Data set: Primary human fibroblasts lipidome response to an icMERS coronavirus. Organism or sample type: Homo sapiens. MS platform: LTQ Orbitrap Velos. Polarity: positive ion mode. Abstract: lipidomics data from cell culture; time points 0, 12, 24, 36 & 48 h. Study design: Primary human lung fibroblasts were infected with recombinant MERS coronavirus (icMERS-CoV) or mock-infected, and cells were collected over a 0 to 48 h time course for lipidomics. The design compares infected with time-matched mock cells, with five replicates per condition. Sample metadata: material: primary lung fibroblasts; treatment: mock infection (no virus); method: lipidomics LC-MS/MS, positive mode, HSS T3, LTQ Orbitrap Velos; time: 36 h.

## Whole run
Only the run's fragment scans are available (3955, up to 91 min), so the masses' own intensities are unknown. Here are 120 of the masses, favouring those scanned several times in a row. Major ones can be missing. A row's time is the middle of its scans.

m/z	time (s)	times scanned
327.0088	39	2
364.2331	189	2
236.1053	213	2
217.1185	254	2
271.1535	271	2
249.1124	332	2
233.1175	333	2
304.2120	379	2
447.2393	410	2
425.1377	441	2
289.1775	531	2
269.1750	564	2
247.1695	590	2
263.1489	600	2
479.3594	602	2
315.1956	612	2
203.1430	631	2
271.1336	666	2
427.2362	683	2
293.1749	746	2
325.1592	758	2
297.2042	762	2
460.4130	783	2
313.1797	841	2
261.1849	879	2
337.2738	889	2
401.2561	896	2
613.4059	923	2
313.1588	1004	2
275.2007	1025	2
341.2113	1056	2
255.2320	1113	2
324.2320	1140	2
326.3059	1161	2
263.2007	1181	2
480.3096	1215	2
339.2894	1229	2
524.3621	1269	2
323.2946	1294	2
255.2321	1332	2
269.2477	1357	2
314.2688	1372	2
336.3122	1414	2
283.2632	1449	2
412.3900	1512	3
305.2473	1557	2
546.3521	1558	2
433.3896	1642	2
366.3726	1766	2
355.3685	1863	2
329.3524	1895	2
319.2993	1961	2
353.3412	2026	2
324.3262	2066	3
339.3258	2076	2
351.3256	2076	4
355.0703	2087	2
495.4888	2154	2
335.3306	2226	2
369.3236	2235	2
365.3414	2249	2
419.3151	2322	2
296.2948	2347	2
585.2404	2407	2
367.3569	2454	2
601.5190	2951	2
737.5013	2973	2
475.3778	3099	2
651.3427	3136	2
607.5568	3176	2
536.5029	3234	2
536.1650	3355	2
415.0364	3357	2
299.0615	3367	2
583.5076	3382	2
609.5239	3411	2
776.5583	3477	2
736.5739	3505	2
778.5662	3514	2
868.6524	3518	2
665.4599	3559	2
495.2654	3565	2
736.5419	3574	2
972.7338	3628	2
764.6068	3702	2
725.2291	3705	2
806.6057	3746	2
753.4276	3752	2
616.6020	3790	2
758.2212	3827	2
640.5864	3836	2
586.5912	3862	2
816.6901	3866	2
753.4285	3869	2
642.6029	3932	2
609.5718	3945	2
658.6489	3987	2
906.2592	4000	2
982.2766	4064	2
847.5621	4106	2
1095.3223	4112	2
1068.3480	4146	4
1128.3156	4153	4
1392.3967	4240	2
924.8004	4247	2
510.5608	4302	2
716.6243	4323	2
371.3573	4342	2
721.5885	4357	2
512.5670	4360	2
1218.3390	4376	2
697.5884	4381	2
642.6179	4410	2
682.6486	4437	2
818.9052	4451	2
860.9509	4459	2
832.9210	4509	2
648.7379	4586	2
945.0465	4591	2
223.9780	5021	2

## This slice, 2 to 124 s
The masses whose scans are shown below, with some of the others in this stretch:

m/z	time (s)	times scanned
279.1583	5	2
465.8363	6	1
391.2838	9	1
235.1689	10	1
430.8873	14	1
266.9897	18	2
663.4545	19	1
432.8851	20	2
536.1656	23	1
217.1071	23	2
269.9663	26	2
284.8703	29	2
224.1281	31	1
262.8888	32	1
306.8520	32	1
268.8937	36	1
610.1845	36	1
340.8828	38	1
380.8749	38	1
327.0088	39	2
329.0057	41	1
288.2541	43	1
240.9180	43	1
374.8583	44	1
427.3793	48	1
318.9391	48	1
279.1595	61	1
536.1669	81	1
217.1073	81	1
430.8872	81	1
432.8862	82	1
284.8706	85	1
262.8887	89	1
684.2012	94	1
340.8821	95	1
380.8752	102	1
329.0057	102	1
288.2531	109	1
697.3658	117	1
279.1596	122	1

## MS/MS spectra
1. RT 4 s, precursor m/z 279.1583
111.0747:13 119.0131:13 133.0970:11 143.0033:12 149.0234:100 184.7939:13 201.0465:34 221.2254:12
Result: C16H23O4+; most likely C16H22O4 as [M+H]+. No structure assigned. Class: Benzene and substituted derivatives.
Peak assignments:
- 149.0234: C8H5O3+ (C8H18O lost)

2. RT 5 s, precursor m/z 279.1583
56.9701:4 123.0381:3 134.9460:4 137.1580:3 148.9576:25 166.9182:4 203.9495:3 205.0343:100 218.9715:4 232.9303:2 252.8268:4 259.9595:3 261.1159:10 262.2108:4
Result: Best ion formula, uncertain: C16H23O4+. A better scan would help confirm this. Much of the strong signal is not assigned to this ion.

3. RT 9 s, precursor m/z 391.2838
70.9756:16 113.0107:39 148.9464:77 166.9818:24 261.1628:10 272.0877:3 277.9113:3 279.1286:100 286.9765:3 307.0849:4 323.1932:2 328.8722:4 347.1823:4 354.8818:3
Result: Best ion formula, uncertain: C24H39O4+. A better scan would help confirm this. Much of the strong signal is not assigned to this ion.

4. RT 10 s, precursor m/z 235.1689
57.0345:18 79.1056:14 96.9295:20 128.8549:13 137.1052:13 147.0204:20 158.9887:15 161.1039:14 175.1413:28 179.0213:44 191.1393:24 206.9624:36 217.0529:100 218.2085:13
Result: Best ion formula, uncertain: C15H23O2+. A better scan would help confirm this. Much of the strong signal is not assigned to this ion.

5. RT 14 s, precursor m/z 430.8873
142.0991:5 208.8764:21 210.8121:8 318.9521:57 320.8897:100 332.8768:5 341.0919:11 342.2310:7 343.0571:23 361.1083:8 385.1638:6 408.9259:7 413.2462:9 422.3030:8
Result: Likely inorganic or metal-containing ion. A better scan would help confirm this.

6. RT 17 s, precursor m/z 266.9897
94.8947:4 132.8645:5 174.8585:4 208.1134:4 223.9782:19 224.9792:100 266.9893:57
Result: Likely inorganic or metal-containing ion.

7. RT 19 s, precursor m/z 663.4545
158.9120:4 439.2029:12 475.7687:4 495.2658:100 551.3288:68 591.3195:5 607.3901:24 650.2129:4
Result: [M+H]+ of C42H63O4P, probably Tris(2,4-di-tert-butylphenyl)phosphate, CC(C)(C)c1ccc(OP(=O)(Oc2ccc(C(C)(C)C)cc2C(C)(C)C)Oc2ccc(C(C)(C)C)cc2C(C)(C)C)c(C(C)(C)C)c1. Class: Organic phosphoric acids and derivatives.
Peak assignments:
- 439.2029: C26H32O4P+
- 495.2658: C30H40O4P+ (C12H24 lost)
- 551.3288: C34H48O4P+ (C8H16 lost)
- 607.3901: C38H56O4P+ (C4H8 lost)
Possible structures for C42H63O4P [M+H]+ (probability):
- Tris(2,4-di-tert-butylphenyl)phosphate, CC(C)(C)c1ccc(OP(=O)(Oc2ccc(C(C)(C)C)cc2C(C)(C)C)Oc2ccc(C(C)(C)C)cc2C(C)(C)C)c(C(C)(C)C)c1 0.80
- tris(3,5-ditert-butylphenyl) phosphate, CC(C)(C)c1cc(OP(=O)(Oc2cc(C(C)(C)C)cc(C(C)(C)C)c2)Oc2cc(C(C)(C)C)cc(C(C)(C)C)c2)cc(C(C)(C)C)c1 0.04
- something else 0.16

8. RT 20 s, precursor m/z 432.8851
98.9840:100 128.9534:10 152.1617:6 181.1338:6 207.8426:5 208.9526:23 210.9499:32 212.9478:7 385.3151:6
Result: Likely inorganic or metal-containing ion.

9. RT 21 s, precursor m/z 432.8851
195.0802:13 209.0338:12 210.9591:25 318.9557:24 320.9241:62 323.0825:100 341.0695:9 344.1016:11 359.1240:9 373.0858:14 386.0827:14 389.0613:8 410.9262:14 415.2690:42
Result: Likely inorganic or metal-containing ion. A better scan would help confirm this.

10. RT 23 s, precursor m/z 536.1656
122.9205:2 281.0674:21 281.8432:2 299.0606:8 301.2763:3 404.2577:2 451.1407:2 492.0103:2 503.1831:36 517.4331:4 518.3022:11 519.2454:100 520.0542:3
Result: Likely siloxane background ion. A better scan would help confirm this.

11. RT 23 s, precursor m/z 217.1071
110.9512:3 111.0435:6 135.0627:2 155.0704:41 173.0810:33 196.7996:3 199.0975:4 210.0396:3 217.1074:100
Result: Best ion formula, uncertain: C10H17O5+. This spectrum alone may not be enough to confirm it.
Peak assignments:
- 111.0435: C6H7O2+ (C4H10O3 lost)
- 155.0704: C8H11O3+ (C2H6O2 lost)
- 173.0810: C8H13O4+ (C2H4O lost)
- 217.1074: precursor
Possible structures (probability):
- bis(2-hydroxyethyl) hexanedioate, O=C(CCCCC(=O)OCCO)OCCO as [M+H-H2O]+ 0.09
- Lactone G (AA-DEG), O=C1CCCCC(=O)OCCOCCO1 as [M+H]+ 0.09
- 6-[2-(2-hydroxyethoxy)ethoxy]-6-oxohexanoic acid, O=C(O)CCCCC(=O)OCCOCCO as [M+H-H2O]+ 0.06
- something else 0.76

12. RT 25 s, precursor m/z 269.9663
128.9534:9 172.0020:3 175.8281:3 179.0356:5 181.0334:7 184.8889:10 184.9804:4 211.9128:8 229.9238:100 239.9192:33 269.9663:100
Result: Likely inorganic or metal-containing ion.

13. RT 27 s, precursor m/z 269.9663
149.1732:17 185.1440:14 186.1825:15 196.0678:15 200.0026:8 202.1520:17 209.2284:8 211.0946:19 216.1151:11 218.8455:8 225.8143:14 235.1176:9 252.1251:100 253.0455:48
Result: Likely inorganic or metal-containing ion. A better scan would help confirm this.

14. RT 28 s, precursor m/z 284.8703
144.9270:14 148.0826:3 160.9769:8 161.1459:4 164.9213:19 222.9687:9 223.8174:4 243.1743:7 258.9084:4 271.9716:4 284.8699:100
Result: Likely inorganic or metal-containing ion.

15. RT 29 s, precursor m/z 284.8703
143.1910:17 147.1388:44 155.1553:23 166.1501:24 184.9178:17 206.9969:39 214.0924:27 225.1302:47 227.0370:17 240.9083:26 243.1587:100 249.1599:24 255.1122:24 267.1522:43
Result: Likely inorganic or metal-containing ion. A better scan would help confirm this.

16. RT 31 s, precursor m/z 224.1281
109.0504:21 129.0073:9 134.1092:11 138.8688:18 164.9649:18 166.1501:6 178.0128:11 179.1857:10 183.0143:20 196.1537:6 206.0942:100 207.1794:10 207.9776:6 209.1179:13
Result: Best ion formula, uncertain: C12H18NO3+.

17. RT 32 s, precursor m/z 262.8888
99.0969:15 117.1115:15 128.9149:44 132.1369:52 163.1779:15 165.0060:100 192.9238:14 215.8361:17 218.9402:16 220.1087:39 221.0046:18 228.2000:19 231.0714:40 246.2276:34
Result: Likely inorganic or metal-containing ion. A better scan would help confirm this.

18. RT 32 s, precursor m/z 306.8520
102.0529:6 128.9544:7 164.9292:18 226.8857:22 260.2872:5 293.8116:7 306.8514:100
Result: Likely inorganic or metal-containing ion.

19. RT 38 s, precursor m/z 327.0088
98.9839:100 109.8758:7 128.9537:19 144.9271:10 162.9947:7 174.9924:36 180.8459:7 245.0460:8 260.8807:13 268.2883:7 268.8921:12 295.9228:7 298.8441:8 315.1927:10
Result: The ion is C9H19Cl3O4P+. A better scan would help confirm this.

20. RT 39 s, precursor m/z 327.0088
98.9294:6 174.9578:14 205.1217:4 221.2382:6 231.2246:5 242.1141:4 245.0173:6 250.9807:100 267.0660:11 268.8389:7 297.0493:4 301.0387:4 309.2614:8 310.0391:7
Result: Best ion formula, uncertain: C9H19Cl3O4P+. A better scan would help confirm this. Much of the strong signal is not assigned to this ion.

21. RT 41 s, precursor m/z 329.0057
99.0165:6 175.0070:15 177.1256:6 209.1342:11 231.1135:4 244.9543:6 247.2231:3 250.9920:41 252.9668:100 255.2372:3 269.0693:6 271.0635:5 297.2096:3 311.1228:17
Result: Likely inorganic or metal-containing ion. A better scan would help confirm this.

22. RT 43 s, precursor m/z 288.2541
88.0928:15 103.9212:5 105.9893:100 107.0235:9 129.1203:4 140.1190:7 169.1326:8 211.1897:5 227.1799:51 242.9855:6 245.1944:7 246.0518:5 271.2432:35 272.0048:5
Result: Best ion formula, uncertain: C16H34NO3+. A better scan would help confirm this. Much of the strong signal is not assigned to this ion.

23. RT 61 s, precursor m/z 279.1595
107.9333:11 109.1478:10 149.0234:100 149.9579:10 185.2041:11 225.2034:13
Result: C16H23O4+; most likely C16H22O4 as [M+H]+. No structure assigned. Class: Benzene and substituted derivatives.
Peak assignments:
- 149.0234: C8H5O3+ (C8H18O lost)
Possible structures for C16H22O4 [M+H]+ (probability):
- Dibutyl phthalate, CCCCOC(=O)c1ccccc1C(=O)OCCCC 0.20
- Diisobutyl phthalate, CC(C)COC(=O)c1ccccc1C(=O)OCC(C)C 0.05
- Octyl hydrogen phthalate, CCCCCCCCOC(=O)c1ccccc1C(=O)O 0.05
- something else 0.70

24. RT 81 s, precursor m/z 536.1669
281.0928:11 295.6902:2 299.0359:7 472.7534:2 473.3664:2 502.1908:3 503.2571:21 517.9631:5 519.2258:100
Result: Likely siloxane background ion. A better scan would help confirm this.

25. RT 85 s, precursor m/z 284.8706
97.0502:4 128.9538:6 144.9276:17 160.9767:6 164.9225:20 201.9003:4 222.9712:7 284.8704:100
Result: Likely inorganic or metal-containing ion.

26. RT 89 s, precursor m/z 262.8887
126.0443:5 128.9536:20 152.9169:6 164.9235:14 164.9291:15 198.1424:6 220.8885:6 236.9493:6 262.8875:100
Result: Likely inorganic or metal-containing ion.

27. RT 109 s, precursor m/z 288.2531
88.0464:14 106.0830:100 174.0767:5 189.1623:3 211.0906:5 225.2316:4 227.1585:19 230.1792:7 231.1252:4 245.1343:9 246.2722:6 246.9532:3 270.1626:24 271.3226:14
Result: The ion is C16H34NO3+. Much of the strong signal is not assigned to this ion.

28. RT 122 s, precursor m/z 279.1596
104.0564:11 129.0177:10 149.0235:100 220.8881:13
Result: Best ion formula, uncertain: C16H23O4+.
Peak assignments:
- 129.0177: C5H5O4+ (C11H18 lost)
- 149.0235: C8H5O3+ (C8H18O lost)

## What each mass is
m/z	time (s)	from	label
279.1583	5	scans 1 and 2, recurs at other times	probably C16H22O4 [M+H]+ (perhaps background, or a peak's tail)
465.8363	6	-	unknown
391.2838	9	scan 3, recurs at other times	tentatively C24H39O4+ (the spectrum may be mixed) (perhaps background, or a peak's tail)
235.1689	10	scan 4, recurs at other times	tentatively C15H23O2+ (the spectrum may be mixed) (perhaps background, or a peak's tail)
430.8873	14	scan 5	probably an inorganic or metal-containing ion
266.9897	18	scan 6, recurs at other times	probably an inorganic or metal-containing ion (perhaps background, or a peak's tail)
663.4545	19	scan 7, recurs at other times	likely Tris(2,4-di-tert-butylphenyl)phosphate, C42H63O4P [M+H]+, usually a lab contaminant (perhaps background, or a peak's tail)
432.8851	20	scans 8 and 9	probably an inorganic or metal-containing ion
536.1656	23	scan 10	probably a siloxane background ion
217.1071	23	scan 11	tentatively C10H17O5+
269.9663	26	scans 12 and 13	probably an inorganic or metal-containing ion
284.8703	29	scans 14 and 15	probably an inorganic or metal-containing ion
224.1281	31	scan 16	tentatively C12H18NO3+
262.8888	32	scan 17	probably an inorganic or metal-containing ion
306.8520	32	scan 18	probably an inorganic or metal-containing ion
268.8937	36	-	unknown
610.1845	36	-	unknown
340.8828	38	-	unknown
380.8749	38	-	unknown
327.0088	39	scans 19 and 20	probably C9H19Cl3O4P+
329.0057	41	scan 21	probably an inorganic or metal-containing ion
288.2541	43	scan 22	tentatively C16H34NO3+ (the spectrum may be mixed)
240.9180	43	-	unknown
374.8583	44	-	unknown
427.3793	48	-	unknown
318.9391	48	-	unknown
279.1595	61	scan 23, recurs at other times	probably C16H22O4 [M+H]+ (perhaps background, or a peak's tail)
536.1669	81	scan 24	probably a siloxane background ion
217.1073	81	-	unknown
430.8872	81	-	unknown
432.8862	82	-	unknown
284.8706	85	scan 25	probably an inorganic or metal-containing ion
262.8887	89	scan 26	probably an inorganic or metal-containing ion
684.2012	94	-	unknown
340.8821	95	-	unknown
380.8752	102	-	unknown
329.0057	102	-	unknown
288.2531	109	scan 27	probably C16H34NO3+ (the spectrum may be mixed)
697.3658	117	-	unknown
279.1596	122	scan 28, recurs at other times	tentatively C16H23O4+ (perhaps background, or a peak's tail)